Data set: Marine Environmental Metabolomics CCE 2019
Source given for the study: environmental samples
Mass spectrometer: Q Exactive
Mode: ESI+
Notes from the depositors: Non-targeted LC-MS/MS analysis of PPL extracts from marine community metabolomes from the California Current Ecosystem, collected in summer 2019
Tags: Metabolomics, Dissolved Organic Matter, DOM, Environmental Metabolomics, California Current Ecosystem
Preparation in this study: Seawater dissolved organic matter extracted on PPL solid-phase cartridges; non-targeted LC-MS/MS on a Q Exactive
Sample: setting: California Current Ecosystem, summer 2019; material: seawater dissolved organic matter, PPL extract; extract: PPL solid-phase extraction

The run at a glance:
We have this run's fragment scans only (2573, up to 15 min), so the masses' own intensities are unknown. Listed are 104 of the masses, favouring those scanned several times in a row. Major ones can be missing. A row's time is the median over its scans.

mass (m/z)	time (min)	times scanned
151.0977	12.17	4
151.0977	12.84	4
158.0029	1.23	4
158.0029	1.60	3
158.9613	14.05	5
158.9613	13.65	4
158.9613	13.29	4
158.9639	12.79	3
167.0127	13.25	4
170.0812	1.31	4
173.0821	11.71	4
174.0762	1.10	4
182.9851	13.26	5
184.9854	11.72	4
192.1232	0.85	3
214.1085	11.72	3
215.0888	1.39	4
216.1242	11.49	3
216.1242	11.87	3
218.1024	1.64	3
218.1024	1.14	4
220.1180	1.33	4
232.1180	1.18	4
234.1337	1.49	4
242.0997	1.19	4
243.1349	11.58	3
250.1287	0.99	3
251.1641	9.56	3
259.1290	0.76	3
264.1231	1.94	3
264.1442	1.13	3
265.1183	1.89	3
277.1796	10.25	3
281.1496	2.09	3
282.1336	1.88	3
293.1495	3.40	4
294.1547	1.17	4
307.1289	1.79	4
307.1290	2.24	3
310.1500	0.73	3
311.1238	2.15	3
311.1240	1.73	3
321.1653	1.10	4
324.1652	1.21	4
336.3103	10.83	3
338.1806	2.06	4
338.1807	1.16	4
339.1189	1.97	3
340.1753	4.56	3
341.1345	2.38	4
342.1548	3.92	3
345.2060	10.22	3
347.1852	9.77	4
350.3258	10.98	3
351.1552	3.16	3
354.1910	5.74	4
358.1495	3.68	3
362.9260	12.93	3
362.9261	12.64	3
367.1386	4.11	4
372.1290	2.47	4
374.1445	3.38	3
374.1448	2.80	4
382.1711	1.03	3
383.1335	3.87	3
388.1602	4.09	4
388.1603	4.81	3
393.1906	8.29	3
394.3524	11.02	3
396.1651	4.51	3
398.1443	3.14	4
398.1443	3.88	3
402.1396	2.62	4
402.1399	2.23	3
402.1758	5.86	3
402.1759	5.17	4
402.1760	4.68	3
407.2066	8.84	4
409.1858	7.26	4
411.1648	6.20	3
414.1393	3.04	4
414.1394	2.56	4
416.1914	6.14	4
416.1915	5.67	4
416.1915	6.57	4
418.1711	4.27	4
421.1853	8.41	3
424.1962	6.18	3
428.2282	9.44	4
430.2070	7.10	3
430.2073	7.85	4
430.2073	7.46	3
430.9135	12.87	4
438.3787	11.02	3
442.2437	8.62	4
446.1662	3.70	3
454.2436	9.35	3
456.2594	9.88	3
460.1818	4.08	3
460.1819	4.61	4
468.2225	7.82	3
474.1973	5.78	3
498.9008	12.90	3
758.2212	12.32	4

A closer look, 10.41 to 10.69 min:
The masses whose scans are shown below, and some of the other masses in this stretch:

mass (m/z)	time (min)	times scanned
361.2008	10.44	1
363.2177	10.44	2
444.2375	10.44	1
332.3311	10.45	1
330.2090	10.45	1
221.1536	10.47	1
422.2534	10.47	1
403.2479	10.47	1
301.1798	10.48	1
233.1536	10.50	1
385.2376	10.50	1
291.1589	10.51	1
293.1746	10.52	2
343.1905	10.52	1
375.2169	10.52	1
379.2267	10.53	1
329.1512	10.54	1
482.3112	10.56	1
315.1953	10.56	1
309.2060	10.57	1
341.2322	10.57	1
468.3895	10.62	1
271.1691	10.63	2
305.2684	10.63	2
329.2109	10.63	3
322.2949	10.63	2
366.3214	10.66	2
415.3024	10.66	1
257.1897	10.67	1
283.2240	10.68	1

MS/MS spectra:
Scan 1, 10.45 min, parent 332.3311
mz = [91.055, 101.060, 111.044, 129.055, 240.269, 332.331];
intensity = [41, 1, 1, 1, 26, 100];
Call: [M]+ of C23H42N: Benzyl-dimethyl-tetradecylammonium, CCCCCCCCCCCCCC[N+](C)(C)Cc1ccccc1, or an isomer much like it. Estimated probability 0.96. Class: Benzene and substituted derivatives.
Peaks: 332.331 C23H42N+ precursor | 240.269 C16H34N+ | 91.055 C7H7+

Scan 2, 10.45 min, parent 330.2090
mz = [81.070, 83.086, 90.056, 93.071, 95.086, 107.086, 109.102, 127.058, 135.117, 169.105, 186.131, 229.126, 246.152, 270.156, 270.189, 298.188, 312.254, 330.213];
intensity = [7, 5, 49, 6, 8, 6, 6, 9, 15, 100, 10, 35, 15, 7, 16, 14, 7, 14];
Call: Likely formula C17H31NO3S ([M+H]+, ion C17H32NO3S+). Estimated probability 0.91.
Peaks: 330.213 C17H32NO3S+ precursor | 270.189 C15H28NOS+ | 246.152 C12H24NO2S+ | 229.126 C12H21O2S+ | 186.131 C10H20NS+ | 169.105 C10H17S+ | 135.117 C10H15+ | 127.058 C7H11S+ | 109.102 C8H13+ | 107.086 C8H11+ | 95.086 C7H11+ | 93.071 C7H9+ | 90.056 C3H8NO2+ | 83.086 C6H11+ | 81.070 C6H9+

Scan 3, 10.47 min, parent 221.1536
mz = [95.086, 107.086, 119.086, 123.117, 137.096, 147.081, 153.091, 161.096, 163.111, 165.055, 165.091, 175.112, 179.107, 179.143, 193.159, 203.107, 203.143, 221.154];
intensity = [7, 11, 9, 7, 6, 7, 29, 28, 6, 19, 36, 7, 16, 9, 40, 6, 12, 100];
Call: Likely formula C14H20O2 ([M+H]+, ion C14H21O2+). Estimated probability 0.92.
Peaks: 221.154 C14H21O2+ precursor | 203.143 C14H19O+ | 193.159 C13H21O+ | 179.143 C12H19O+ | 179.107 C11H15O2+ | 175.112 C12H15O+ | 165.091 C10H13O2+ | 163.111 C11H15O+ | 161.096 C11H13O+ | 153.091 C9H13O2+ | 147.081 C10H11O+ | 137.096 C9H13O+ | 123.117 C9H15+ | 119.086 C9H11+ | 107.086 C8H11+ | 95.086 C7H11+

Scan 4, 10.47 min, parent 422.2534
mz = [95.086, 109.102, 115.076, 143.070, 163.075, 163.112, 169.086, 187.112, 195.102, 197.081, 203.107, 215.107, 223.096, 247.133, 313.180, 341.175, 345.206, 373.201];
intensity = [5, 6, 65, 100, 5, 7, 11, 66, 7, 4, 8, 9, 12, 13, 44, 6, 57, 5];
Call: Likely formula C23H32O6 ([M+NH4]+, ion C23H36NO6+). Estimated probability 0.98.
Peaks: 373.201 C22H29O5+ | 345.206 C21H29O4+ | 341.175 C21H25O4+ | 313.180 C20H25O3+ | 247.133 C15H19O3+ | 223.096 C12H15O4+ | 215.107 C14H15O2+ | 203.107 C13H15O2+ | 197.081 C10H13O4+ | 195.102 C11H15O3+ | 187.112 C13H15O+ | 169.086 C9H13O3+ | 163.112 C11H15O+ | 163.075 C10H11O2+ | 143.070 C7H11O3+ | 115.076 C6H11O2+ | 109.102 C8H13+ | 95.086 C7H11+

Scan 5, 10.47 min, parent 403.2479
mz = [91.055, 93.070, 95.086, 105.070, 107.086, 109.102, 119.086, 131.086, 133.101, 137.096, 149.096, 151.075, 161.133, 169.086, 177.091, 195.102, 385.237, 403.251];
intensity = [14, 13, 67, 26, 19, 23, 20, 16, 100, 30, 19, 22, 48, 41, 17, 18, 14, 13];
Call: Composition C24H35O5+; not identified further. Estimated probability 1.00.
Peaks: 403.251 C24H35O5+ precursor | 385.237 C24H33O4+ | 195.102 C11H15O3+ | 177.091 C11H13O2+ | 169.086 C9H13O3+ | 161.133 C12H17+ | 151.075 C9H11O2+ | 149.096 C10H13O+ | 137.096 C9H13O+ | 133.101 C10H13+ | 131.086 C10H11+ | 119.086 C9H11+ | 109.102 C8H13+ | 107.086 C8H11+ | 105.070 C8H9+ | 95.086 C7H11+ | 93.070 C7H9+ | 91.055 C7H7+

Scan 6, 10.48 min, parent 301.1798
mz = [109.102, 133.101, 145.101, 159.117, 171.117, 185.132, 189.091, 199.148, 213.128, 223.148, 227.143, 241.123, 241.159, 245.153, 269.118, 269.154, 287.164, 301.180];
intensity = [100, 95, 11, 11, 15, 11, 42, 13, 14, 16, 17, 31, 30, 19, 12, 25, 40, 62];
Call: Composition C19H25O3+; not identified further. Estimated probability 1.00.
Peaks: 301.180 C19H25O3+ precursor | 287.164 C18H23O3+ | 269.154 C18H21O2+ | 245.153 C16H21O2+ | 241.159 C17H21O+ | 241.123 C16H17O2+ | 223.148 C17H19+ | 213.128 C15H17O+ | 199.148 C15H19+ | 189.091 C12H13O2+ | 185.132 C14H17+ | 171.117 C13H15+ | 159.117 C12H15+ | 145.101 C11H13+ | 133.101 C10H13+ | 109.102 C8H13+

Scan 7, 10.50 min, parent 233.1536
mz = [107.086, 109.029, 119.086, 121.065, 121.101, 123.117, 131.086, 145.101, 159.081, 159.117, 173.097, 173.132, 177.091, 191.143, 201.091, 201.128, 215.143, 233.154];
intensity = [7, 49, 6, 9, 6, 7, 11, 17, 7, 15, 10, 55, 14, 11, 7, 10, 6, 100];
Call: Composition C15H21O2+; not identified further. Estimated probability 1.00.
Peaks: 233.154 C15H21O2+ precursor | 215.143 C15H19O+ | 201.128 C14H17O+ | 191.143 C13H19O+ | 177.091 C11H13O2+ | 173.132 C13H17+ | 159.117 C12H15+ | 159.081 C11H11O+ | 145.101 C11H13+ | 131.086 C10H11+ | 123.117 C9H15+ | 121.101 C9H13+ | 121.065 C8H9O+ | 119.086 C9H11+ | 109.029 C6H5O2+ | 107.086 C8H11+

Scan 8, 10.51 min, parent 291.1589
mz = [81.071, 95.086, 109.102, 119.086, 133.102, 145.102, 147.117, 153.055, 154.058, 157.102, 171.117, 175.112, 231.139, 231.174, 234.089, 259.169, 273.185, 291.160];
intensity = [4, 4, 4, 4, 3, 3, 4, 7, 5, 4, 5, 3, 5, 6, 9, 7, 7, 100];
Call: Likely formula C17H22O4 ([M+H]+, ion C17H23O4+). Estimated probability 0.93.
Peaks: 291.160 C17H23O4+ precursor | 234.089 C13H14O4+• | 231.139 C15H19O2+ | 175.112 C12H15O+ | 171.117 C13H15+ | 157.102 C12H13+ | 153.055 C8H9O3+ | 147.117 C11H15+ | 145.102 C11H13+ | 133.102 C10H13+ | 119.086 C9H11+ | 109.102 C8H13+ | 95.086 C7H11+ | 81.071 C6H9+

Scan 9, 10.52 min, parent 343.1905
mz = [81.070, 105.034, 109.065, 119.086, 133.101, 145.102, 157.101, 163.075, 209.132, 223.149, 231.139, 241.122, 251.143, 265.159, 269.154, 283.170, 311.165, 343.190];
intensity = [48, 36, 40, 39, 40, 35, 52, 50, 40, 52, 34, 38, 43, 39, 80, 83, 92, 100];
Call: Composition C21H27O4+; not identified further. Estimated probability 0.99.
Peaks: 343.190 C21H27O4+ precursor | 311.165 C20H23O3+ | 283.170 C19H23O2+ | 269.154 C18H21O2+ | 265.159 C19H21O+ | 251.143 C18H19O+ | 241.122 C16H17O2+ | 231.139 C15H19O2+ | 223.149 C17H19+ | 209.132 C16H17+ | 163.075 C10H11O2+ | 157.101 C12H13+ | 145.102 C11H13+ | 133.101 C10H13+ | 119.086 C9H11+ | 109.065 C7H9O+ | 105.034 C7H5O+ | 81.070 C6H9+

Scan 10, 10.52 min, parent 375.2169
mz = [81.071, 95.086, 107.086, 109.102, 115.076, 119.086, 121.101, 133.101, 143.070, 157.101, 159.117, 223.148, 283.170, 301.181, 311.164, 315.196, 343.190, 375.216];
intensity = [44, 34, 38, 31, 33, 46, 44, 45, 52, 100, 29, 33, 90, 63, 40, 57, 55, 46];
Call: Composition C22H31O5+; not identified further. Estimated probability 1.00.
Peaks: 375.216 C22H31O5+ precursor | 343.190 C21H27O4+ | 315.196 C20H27O3+ | 311.164 C20H23O3+ | 301.181 C19H25O3+ | 283.170 C19H23O2+ | 223.148 C17H19+ | 159.117 C12H15+ | 157.101 C12H13+ | 143.070 C7H11O3+ | 133.101 C10H13+ | 121.101 C9H13+ | 119.086 C9H11+ | 115.076 C6H11O2+ | 109.102 C8H13+ | 107.086 C8H11+ | 95.086 C7H11+ | 81.071 C6H9+

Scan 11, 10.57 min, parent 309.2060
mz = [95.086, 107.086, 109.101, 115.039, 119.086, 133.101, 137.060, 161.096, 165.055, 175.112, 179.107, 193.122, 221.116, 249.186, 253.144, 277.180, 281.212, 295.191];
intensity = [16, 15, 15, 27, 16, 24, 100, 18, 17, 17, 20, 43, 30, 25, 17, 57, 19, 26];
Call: Composition C18H29O4+; not identified further. Estimated probability 1.00.
Peaks: 295.191 C17H27O4+ | 281.212 C17H29O3+ | 277.180 C17H25O3+ | 253.144 C14H21O4+ | 249.186 C16H25O2+ | 193.122 C12H17O2+ | 179.107 C11H15O2+ | 175.112 C12H15O+ | 165.055 C9H9O3+ | 161.096 C11H13O+ | 137.060 C8H9O2+ | 133.101 C10H13+ | 119.086 C9H11+ | 115.039 C5H7O3+ | 109.101 C8H13+ | 107.086 C8H11+ | 95.086 C7H11+

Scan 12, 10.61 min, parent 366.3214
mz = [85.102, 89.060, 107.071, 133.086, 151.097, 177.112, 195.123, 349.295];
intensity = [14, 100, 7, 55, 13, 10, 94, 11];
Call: Likely formula C19H40O5 ([M+NH4]+, ion C19H44NO5+). Estimated probability 0.99. Class: Organooxygen compounds.
Ranked candidates for C19H40O5 [M+NH4]+: 2-[2-[2-(2-undecoxyethoxy)ethoxy]ethoxy]ethanol, CCCCCCCCCCCOCCOCCOCCOCCO (49%) | not listed (51%)
Peaks: 349.295 C19H41O5+ | 195.123 C8H19O5+ | 151.097 C6H15O4+ | 107.071 C4H11O3+ | 85.102 C6H13+

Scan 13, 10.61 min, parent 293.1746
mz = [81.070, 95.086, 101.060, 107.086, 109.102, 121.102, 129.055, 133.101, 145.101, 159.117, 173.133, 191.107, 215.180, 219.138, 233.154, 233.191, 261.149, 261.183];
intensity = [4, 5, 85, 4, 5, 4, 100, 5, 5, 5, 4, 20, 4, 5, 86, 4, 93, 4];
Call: Likely formula C17H24O4 ([M+H]+, ion C17H25O4+). Estimated probability 0.98.
Ranked candidates for C17H24O4 [M+H]+: COC(=O)CCCC(=O)c1cc(C(C)C)c(OC)cc1C (11%) | methyl 5-(4-ethoxy-2,3,6-trimethylphenyl)-5-oxopentanoate, CCOc1cc(C)c(C(=O)CCCC(=O)OC)c(C)c1C (6%) | not listed (83%)
Peaks: 261.149 C16H21O3+ | 233.154 C15H21O2+ | 219.138 C14H19O2+ | 191.107 C12H15O2+ | 159.117 C12H15+ | 145.101 C11H13+ | 133.101 C10H13+ | 129.055 C6H9O3+ | 121.102 C9H13+ | 109.102 C8H13+ | 107.086 C8H11+ | 101.060 C5H9O2+ | 95.086 C7H11+

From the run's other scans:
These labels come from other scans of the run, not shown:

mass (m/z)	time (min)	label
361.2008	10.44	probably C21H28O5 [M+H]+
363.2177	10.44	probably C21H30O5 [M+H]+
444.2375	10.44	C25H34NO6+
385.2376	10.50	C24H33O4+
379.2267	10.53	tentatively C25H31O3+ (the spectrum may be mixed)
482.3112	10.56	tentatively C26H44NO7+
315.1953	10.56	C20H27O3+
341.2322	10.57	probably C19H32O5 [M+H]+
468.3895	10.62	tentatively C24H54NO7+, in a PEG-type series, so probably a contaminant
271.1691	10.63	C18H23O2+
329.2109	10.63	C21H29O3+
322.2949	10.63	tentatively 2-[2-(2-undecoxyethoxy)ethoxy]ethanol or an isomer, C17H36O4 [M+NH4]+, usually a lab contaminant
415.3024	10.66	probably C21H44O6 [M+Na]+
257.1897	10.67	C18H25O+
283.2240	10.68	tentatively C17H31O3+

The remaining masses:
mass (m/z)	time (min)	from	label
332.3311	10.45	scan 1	Benzyl-dimethyl-tetradecylammonium or an isomer, C23H42N [M]+, usually a lab contaminant
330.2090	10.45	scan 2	probably C17H31NO3S [M+H]+
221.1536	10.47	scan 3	probably C14H20O2 [M+H]+
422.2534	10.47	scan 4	probably C23H32O6 [M+NH4]+
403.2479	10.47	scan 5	C24H35O5+
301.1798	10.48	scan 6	C19H25O3+
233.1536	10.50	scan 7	C15H21O2+
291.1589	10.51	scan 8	probably C17H22O4 [M+H]+
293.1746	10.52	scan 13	probably C17H24O4 [M+H]+
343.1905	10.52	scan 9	C21H27O4+
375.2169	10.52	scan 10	C22H31O5+
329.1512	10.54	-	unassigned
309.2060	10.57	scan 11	C18H29O4+
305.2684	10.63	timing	probably [M+H]+ of the molecule that gives 322.2949 (tentatively 2-[2-(2-undecoxyethoxy)ethoxy]ethanol or an isomer), usually a lab contaminant
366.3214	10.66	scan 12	probably C19H40O5 [M+NH4]+

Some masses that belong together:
- At 10.63 min, 2 masses probably come from one molecule, tentatively 2-[2-(2-undecoxyethoxy)ethoxy]ethanol or an isomer (C17H36O4), usually a lab contaminant: 322.2949 [M+NH4]+ and 305.2684 [M+H]+.